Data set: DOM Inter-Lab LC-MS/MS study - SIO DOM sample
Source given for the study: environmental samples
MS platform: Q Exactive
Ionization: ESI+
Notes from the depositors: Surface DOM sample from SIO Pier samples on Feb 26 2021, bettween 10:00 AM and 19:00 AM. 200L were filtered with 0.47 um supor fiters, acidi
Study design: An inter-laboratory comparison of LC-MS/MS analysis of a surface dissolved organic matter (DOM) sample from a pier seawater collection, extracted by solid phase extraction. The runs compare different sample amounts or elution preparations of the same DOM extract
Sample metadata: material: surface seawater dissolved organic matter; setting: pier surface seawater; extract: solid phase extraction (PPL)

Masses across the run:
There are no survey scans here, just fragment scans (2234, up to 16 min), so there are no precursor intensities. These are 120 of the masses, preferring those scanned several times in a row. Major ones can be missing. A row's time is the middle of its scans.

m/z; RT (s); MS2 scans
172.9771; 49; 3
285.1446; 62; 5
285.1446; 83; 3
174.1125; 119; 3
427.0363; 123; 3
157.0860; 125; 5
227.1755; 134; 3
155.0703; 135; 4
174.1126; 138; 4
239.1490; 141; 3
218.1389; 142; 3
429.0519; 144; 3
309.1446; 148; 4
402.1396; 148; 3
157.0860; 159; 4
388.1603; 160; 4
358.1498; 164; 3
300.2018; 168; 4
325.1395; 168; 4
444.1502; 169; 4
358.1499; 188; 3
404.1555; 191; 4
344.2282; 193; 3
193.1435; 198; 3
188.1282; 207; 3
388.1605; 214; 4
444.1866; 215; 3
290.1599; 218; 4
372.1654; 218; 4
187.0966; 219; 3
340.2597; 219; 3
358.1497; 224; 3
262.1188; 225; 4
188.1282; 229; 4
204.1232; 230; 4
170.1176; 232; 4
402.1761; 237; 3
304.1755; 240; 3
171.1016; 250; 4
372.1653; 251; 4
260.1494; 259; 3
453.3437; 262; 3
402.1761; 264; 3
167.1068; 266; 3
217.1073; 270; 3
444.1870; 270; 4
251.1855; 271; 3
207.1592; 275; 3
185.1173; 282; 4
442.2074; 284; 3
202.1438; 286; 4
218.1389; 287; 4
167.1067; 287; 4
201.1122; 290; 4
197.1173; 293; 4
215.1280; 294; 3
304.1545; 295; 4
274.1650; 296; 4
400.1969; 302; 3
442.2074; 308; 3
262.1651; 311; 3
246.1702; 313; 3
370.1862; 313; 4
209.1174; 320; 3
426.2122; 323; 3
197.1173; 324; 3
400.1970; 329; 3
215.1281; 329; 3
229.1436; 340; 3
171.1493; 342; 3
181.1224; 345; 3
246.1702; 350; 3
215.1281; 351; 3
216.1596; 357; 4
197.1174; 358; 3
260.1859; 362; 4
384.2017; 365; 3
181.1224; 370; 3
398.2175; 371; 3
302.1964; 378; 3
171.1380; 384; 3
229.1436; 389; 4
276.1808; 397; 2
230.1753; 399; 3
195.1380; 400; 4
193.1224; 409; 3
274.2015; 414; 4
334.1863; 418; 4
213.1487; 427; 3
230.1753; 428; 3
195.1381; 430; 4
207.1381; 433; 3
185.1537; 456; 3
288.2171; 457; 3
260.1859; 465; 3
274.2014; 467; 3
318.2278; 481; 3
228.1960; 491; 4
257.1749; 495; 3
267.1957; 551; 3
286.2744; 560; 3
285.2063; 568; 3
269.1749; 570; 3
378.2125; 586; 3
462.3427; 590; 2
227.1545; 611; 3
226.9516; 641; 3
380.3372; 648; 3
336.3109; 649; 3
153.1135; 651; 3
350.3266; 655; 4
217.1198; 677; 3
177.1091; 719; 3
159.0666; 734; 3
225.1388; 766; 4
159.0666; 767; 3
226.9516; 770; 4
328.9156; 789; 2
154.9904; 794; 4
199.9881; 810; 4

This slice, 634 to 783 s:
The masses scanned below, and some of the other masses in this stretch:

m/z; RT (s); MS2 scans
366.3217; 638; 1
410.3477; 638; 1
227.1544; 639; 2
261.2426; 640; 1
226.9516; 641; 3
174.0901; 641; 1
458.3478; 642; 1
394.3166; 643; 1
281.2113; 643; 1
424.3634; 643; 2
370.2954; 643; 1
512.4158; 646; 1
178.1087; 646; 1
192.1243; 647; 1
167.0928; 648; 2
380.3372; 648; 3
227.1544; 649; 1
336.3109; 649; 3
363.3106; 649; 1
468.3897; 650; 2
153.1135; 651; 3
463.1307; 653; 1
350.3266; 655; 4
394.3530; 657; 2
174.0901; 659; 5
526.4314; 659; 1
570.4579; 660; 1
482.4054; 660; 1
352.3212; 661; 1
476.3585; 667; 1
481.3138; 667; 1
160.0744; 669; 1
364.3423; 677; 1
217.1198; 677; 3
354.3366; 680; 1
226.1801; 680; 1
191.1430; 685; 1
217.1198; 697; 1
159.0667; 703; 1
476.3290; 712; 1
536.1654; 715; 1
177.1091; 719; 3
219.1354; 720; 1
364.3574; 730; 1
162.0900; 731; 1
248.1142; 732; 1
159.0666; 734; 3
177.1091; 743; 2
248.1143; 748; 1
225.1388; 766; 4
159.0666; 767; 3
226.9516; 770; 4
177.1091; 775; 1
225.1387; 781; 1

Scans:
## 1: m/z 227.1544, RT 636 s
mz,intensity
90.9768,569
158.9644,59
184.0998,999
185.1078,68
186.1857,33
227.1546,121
[M+H]+ of C15H18N2, probably N-Isopropyl-N-phenyl-p-phenylenediamine, CC(C)Nc1ccc(Nc2ccccc2)cc1. (p = 0.72).
Chance of each structure for C15H18N2 [M+H]+: 72% N-Isopropyl-N-phenyl-p-phenylenediamine, CC(C)Nc1ccc(Nc2ccccc2)cc1; 28% none of these
Assigned peaks: 184.0998 = C12H12N2+•; 185.1078 = C12H13N2+ (C3H6 lost); 227.1546 = C15H19N2+ precursor

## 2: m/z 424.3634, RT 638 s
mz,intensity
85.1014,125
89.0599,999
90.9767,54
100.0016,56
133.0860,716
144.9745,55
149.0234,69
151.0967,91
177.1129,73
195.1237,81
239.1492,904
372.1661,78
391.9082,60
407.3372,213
Likely Laureth-5, CCCCCCCCCCCCOCCOCCOCCOCCOCCO or a close isomer (C22H46O6, [M+NH4]+). (p = 0.79).
Assigned peaks: 85.1014 = C6H13+; 151.0967 = C6H15O4+; 195.1237 = C8H19O5+; 239.1492 = C10H23O6+; 407.3372 = C22H47O6+ (NH3 lost)

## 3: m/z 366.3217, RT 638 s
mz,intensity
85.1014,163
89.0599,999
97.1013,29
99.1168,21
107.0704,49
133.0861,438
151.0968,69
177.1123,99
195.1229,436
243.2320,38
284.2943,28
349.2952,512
Likely formula C19H40O5 ([M+NH4]+, ion C19H44NO5+). (p = 0.99). Likely class: Organooxygen compounds.
Chance of each structure for C19H40O5 [M+NH4]+: 49% 2-[2-[2-(2-undecoxyethoxy)ethoxy]ethoxy]ethanol, CCCCCCCCCCCOCCOCCOCCOCCO; 51% none of these
Assigned peaks: 85.1014 = C6H13+; 107.0704 = C4H11O3+; 151.0968 = C6H15O4+; 195.1229 = C8H19O5+; 349.2952 = C19H41O5+ (NH3 lost)

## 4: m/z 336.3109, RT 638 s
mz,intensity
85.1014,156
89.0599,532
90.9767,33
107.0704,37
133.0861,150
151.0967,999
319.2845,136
Likely Triethylene Glycol Monododecyl Ether, CCCCCCCCCCCCOCCOCCOCCO or a close isomer (C18H38O4, [M+NH4]+). (p = 0.72).
Assigned peaks: 85.1014 = C6H13+; 151.0967 = C6H15O4+; 319.2845 = C18H39O4+ (NH3 lost)

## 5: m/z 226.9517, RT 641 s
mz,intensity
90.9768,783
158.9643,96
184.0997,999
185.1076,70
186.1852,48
Likely salt cluster ion. (p = 0.95)

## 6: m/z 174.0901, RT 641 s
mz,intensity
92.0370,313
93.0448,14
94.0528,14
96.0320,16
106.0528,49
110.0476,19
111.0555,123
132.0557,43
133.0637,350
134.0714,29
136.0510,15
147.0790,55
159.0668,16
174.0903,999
Losses from the precursor: HCN to 147.0790. Low-mass fragments fit 134.0714 C7H8N3+, 132.0557 C7H6N3+. Formula: undetermined. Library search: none.

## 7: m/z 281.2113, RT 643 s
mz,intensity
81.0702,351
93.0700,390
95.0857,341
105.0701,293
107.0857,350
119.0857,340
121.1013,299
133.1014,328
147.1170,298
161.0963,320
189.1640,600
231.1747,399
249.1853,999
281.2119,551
Composition C17H29O3+; not identified further. (p = 1.00).
Assigned peaks: 81.0702 = C6H9+; 93.0700 = C7H9+; 95.0857 = C7H11+; 105.0701 = C8H9+; 107.0857 = C8H11+; 119.0857 = C9H11+; 121.1013 = C9H13+; 133.1014 = C10H13+; 147.1170 = C11H15+; 189.1640 = C14H21+ (C3H8O3 lost); 231.1747 = C16H23O+; 249.1853 = C16H25O2+ (CH4O lost); 281.2119 = C17H29O3+ precursor

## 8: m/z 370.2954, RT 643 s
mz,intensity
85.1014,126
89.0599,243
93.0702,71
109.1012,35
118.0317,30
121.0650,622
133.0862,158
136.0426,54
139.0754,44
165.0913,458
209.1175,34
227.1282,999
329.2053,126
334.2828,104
Likely formula C21H36O4 ([M+NH4]+, ion C21H40NO4+). (p = 0.98). Likely class: Phenol ethers.
Chance of each structure for C21H36O4 [M+NH4]+: 29% CCCCCCC(C)(C)c1ccc(OCCOCCOCCO)cc1; 71% none of these
Assigned peaks: 85.1014 = C6H13+; 93.0702 = C7H9+; 121.0650 = C8H9O+; 139.0754 = C8H11O2+; 165.0913 = C10H13O2+; 227.1282 = C12H19O4+

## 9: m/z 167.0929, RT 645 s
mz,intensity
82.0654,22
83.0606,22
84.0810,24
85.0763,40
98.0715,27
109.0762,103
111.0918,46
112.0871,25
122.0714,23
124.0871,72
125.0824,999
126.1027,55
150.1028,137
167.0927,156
Likely formula C7H10N4O ([M+H]+, ion C7H11N4O+). (p = 0.94). Likely class: Organonitrogen compounds.
Chance of each structure for C7H10N4O [M+H]+: 6% CC(=O)Nc1nc(C)nc(C)n1 (in silico); 5% CC(=O)Nc1nnc(C)c(C)n1 (in silico); 4% N-[6-(methylamino)pyrimidin-4-yl]acetamide, CNc1cc(NC(C)=O)ncn1; 85% none of these
Assigned peaks: 85.0763 = C4H9N2+ (C3H2N2O lost); 109.0762 = C6H9N2+ (CH2N2O lost); 111.0918 = C6H11N2+ (CN2O lost); 124.0871 = C6H10N3+ (HNCO lost); 125.0824 = C5H9N4+ (C2H2O lost); 167.0927 = C7H11N4O+ precursor

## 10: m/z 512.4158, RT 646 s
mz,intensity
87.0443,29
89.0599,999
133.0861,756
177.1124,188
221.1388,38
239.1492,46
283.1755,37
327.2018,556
Likely formula C26H54O8 ([M+NH4]+, ion C26H58NO8+). (p = 0.96). Likely class: Organooxygen compounds.
Assigned peaks: 89.0599 = C4H9O2+; 133.0861 = C6H13O3+; 177.1124 = C8H17O4+; 239.1492 = C10H23O6+; 327.2018 = C14H31O8+

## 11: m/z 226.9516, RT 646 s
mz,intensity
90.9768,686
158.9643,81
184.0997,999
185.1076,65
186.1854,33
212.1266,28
Likely salt cluster ion. (p = 0.95)

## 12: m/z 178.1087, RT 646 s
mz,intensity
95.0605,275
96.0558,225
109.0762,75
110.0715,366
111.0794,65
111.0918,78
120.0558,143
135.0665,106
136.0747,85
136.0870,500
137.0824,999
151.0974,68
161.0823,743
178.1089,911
Composition C8H12N5+; not identified further. (p = 1.00).
Assigned peaks: 95.0605 = C5H7N2+ (C3H5N3 lost); 96.0558 = C4H6N3+ (C4H6N2 lost); 109.0762 = C6H9N2+ (C2H3N3 lost); 110.0715 = C5H8N3+ (C3H4N2 lost); 111.0918 = C6H11N2+ (C2HN3 lost); 120.0558 = C6H6N3+ (C2H6N2 lost); 135.0665 = C6H7N4+ (C2H5N lost); 136.0870 = C7H10N3+ (CH2N2 lost); 137.0824 = C6H9N4+ (C2H3N lost); 151.0974 = C7H11N4+ (HCN lost); 161.0823 = C8H9N4+ (NH3 lost); 178.1089 = C8H12N5+ precursor

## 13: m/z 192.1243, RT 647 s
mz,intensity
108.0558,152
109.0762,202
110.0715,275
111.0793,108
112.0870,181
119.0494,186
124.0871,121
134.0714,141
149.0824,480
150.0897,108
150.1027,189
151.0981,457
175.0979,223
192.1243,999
Composition C9H14N5+; not identified further. (p = 0.98).
Assigned peaks: 108.0558 = C5H6N3+ (C4H8N2 lost); 109.0762 = C6H9N2+ (C3H5N3 lost); 110.0715 = C5H8N3+ (C4H6N2 lost); 112.0870 = C5H10N3+ (C4H4N2 lost); 124.0871 = C6H10N3+ (C3H4N2 lost); 134.0714 = C7H8N3+ (C2H6N2 lost); 149.0824 = C7H9N4+ (C2H5N lost); 150.0897 = C7H10N4+•; 150.1027 = C8H12N3+ (CH2N2 lost); 151.0981 = C7H11N4+ (C2H3N lost); 175.0979 = C9H11N4+ (NH3 lost); 192.1243 = C9H14N5+ precursor

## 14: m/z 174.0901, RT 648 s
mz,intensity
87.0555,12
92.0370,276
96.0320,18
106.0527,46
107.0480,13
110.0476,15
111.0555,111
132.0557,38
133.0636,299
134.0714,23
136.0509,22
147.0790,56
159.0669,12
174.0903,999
Losses from the precursor: HCN to 147.0790. Low-mass fragments fit 134.0714 C7H8N3+, 132.0557 C7H6N3+. Formula: undetermined. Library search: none.

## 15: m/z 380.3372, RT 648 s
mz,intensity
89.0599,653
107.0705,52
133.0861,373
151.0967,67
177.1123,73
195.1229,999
[M+NH4]+ of C20H42O5; a weak lead is 3,6,9,12-Tetraoxatetracosan-1-ol, CCCCCCCCCCCCOCCOCCOCCOCCO or something close to it. (p = 0.69).
Assigned peaks: 107.0705 = C4H11O3+; 151.0967 = C6H15O4+; 195.1229 = C8H19O5+

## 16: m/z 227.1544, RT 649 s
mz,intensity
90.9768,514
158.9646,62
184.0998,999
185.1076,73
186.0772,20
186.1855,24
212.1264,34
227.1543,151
[M+H]+ of C15H18N2, probably N-Isopropyl-N-phenyl-p-phenylenediamine, CC(C)Nc1ccc(Nc2ccccc2)cc1. (p = 0.72).
Chance of each structure for C15H18N2 [M+H]+: 72% N-Isopropyl-N-phenyl-p-phenylenediamine, CC(C)Nc1ccc(Nc2ccccc2)cc1; 28% none of these
Assigned peaks: 184.0998 = C12H12N2+•; 185.1076 = C12H13N2+ (C3H6 lost); 227.1543 = C15H19N2+ precursor

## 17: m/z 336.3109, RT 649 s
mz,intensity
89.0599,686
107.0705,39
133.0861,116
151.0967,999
Likely Triethylene Glycol Monododecyl Ether, CCCCCCCCCCCCOCCOCCOCCO or a close isomer (C18H38O4, [M+NH4]+). (p = 0.71). Likely class: Organooxygen compounds.
Assigned peaks: 151.0967 = C6H15O4+

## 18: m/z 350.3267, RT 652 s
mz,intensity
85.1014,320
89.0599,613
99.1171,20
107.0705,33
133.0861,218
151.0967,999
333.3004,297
[M+NH4]+ of C19H40O4; a weak lead is 2-[2-(2-tridecoxyethoxy)ethoxy]ethanol, CCCCCCCCCCCCCOCCOCCOCCO or something close to it. (p = 0.57).
Assigned peaks: 85.1014 = C6H13+; 151.0967 = C6H15O4+; 333.3004 = C19H41O4+ (NH3 lost)

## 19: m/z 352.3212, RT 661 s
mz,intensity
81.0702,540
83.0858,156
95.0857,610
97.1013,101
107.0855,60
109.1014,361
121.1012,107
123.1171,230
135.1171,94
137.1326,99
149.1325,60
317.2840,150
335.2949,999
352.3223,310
Tentatively the lipid FA 22:3 (C22H38O2, [M+NH4]+). (p = 0.55).
Assigned peaks: 81.0702 = C6H9+; 83.0858 = C6H11+; 95.0857 = C7H11+; 97.1013 = C7H13+; 107.0855 = C8H11+; 109.1014 = C8H13+; 121.1012 = C9H13+; 123.1171 = C9H15+; 135.1171 = C10H15+; 137.1326 = C10H17+; 149.1325 = C11H17+; 317.2840 = C22H37O+ (H2O + NH3 lost); 335.2949 = C22H39O2+ (NH3 lost); 352.3223 = C22H42NO2+ precursor

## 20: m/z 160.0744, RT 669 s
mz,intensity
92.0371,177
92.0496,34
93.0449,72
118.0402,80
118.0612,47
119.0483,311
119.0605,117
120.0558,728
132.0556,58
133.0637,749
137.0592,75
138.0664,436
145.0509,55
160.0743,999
Losses from the precursor: HCN to 133.0637. Low-mass fragments fit 145.0509 C7H5N4+, 132.0556 C7H6N3+, 120.0558 C6H6N3+, 119.0605 C7H7N2+, 118.0402 C6H4N3+, 93.0449 C5H5N2+. Formula: undetermined. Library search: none.

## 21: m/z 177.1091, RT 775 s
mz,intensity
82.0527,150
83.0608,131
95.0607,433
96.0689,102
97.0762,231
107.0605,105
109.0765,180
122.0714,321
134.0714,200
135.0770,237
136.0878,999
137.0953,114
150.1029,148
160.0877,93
Formula: undetermined. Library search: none.

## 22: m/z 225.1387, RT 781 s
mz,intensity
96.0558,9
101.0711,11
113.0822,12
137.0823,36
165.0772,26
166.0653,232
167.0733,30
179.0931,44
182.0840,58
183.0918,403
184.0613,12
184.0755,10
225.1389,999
Best ion formula, uncertain: C15H17N2+. The call may need more than this one scan. (p = 0.84).
Assigned peaks: 166.0653 = C12H8N+ (C3H9N lost); 182.0840 = C12H10N2+•; 183.0918 = C12H11N2+ (C3H6 lost); 225.1389 = C15H17N2+ precursor

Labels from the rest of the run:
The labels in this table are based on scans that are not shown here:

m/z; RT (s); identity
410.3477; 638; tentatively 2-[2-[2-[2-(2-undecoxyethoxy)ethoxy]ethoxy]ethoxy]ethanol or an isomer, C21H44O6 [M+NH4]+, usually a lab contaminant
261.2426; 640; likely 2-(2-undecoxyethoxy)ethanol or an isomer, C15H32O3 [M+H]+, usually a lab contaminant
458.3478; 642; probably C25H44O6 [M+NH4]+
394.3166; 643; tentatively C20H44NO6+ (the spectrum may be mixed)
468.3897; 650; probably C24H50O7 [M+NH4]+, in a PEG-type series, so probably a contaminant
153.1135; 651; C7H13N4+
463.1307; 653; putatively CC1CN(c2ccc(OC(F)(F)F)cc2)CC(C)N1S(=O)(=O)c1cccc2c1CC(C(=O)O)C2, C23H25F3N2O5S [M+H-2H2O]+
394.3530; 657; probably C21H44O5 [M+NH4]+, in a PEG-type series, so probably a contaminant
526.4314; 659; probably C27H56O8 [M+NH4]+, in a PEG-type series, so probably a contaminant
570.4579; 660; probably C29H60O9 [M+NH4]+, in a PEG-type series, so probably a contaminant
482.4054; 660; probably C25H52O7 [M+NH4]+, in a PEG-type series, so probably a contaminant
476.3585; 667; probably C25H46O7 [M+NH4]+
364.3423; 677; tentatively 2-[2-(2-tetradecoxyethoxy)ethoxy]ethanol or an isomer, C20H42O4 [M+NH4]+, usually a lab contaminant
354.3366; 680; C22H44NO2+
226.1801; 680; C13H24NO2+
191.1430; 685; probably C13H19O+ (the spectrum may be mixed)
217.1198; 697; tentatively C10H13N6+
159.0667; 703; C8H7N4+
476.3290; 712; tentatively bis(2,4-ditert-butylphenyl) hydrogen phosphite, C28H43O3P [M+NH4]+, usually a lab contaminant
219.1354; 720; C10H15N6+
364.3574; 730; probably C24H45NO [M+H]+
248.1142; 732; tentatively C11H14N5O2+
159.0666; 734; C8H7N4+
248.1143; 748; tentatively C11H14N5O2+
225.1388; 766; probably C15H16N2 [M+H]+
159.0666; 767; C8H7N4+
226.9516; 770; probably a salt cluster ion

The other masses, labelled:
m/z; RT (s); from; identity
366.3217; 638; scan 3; probably C19H40O5 [M+NH4]+
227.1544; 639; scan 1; likely N-Isopropyl-N-phenyl-p-phenylenediamine, C15H18N2 [M+H]+, usually a lab contaminant
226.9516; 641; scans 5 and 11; probably a salt cluster ion
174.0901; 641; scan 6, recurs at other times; unknown (perhaps background, or a peak's tail)
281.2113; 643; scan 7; C17H29O3+
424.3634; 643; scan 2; likely Laureth-5 or an isomer, C22H46O6 [M+NH4]+, usually a lab contaminant
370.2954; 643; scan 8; probably C21H36O4 [M+NH4]+
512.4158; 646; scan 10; probably C26H54O8 [M+NH4]+, in a PEG-type series, so probably a contaminant
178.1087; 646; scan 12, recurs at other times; C8H12N5+ (perhaps background, or a peak's tail)
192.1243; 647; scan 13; C9H14N5+
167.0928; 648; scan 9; probably C7H10N4O [M+H]+
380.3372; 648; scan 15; tentatively 3,6,9,12-Tetraoxatetracosan-1-ol or an isomer, C20H42O5 [M+NH4]+, usually a lab contaminant
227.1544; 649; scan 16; likely N-Isopropyl-N-phenyl-p-phenylenediamine, C15H18N2 [M+H]+, usually a lab contaminant
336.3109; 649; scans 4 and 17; likely Triethylene Glycol Monododecyl Ether or an isomer, C18H38O4 [M+NH4]+, usually a lab contaminant
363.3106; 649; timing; probably [M+H]+ of the molecule that gives 380.3372 (tentatively 3,6,9,12-Tetraoxatetracosan-1-ol or an isomer), usually a lab contaminant
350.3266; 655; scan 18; tentatively 2-[2-(2-tridecoxyethoxy)ethoxy]ethanol or an isomer, C19H40O4 [M+NH4]+, usually a lab contaminant
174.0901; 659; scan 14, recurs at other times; unknown (perhaps background, or a peak's tail)
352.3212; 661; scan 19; tentatively FA 22:3, C22H38O2 [M+NH4]+
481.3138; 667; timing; probably [M+Na]+ of the molecule that gives 476.3585 (C25H46O7)
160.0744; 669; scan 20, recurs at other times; unknown (perhaps background, or a peak's tail)
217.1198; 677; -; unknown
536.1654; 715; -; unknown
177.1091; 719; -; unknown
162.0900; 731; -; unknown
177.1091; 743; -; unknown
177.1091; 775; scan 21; unknown
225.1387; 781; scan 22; tentatively C15H17N2+

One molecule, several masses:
- At 648 s, 2 masses probably come from one molecule, tentatively 3,6,9,12-Tetraoxatetracosan-1-ol or an isomer (C20H42O5), usually a lab contaminant: 380.3372 [M+NH4]+ and 363.3106 [M+H]+.
- At 667 s, 2 masses probably come from one molecule, C25H46O7: 476.3585 [M+NH4]+ and 481.3138 [M+Na]+.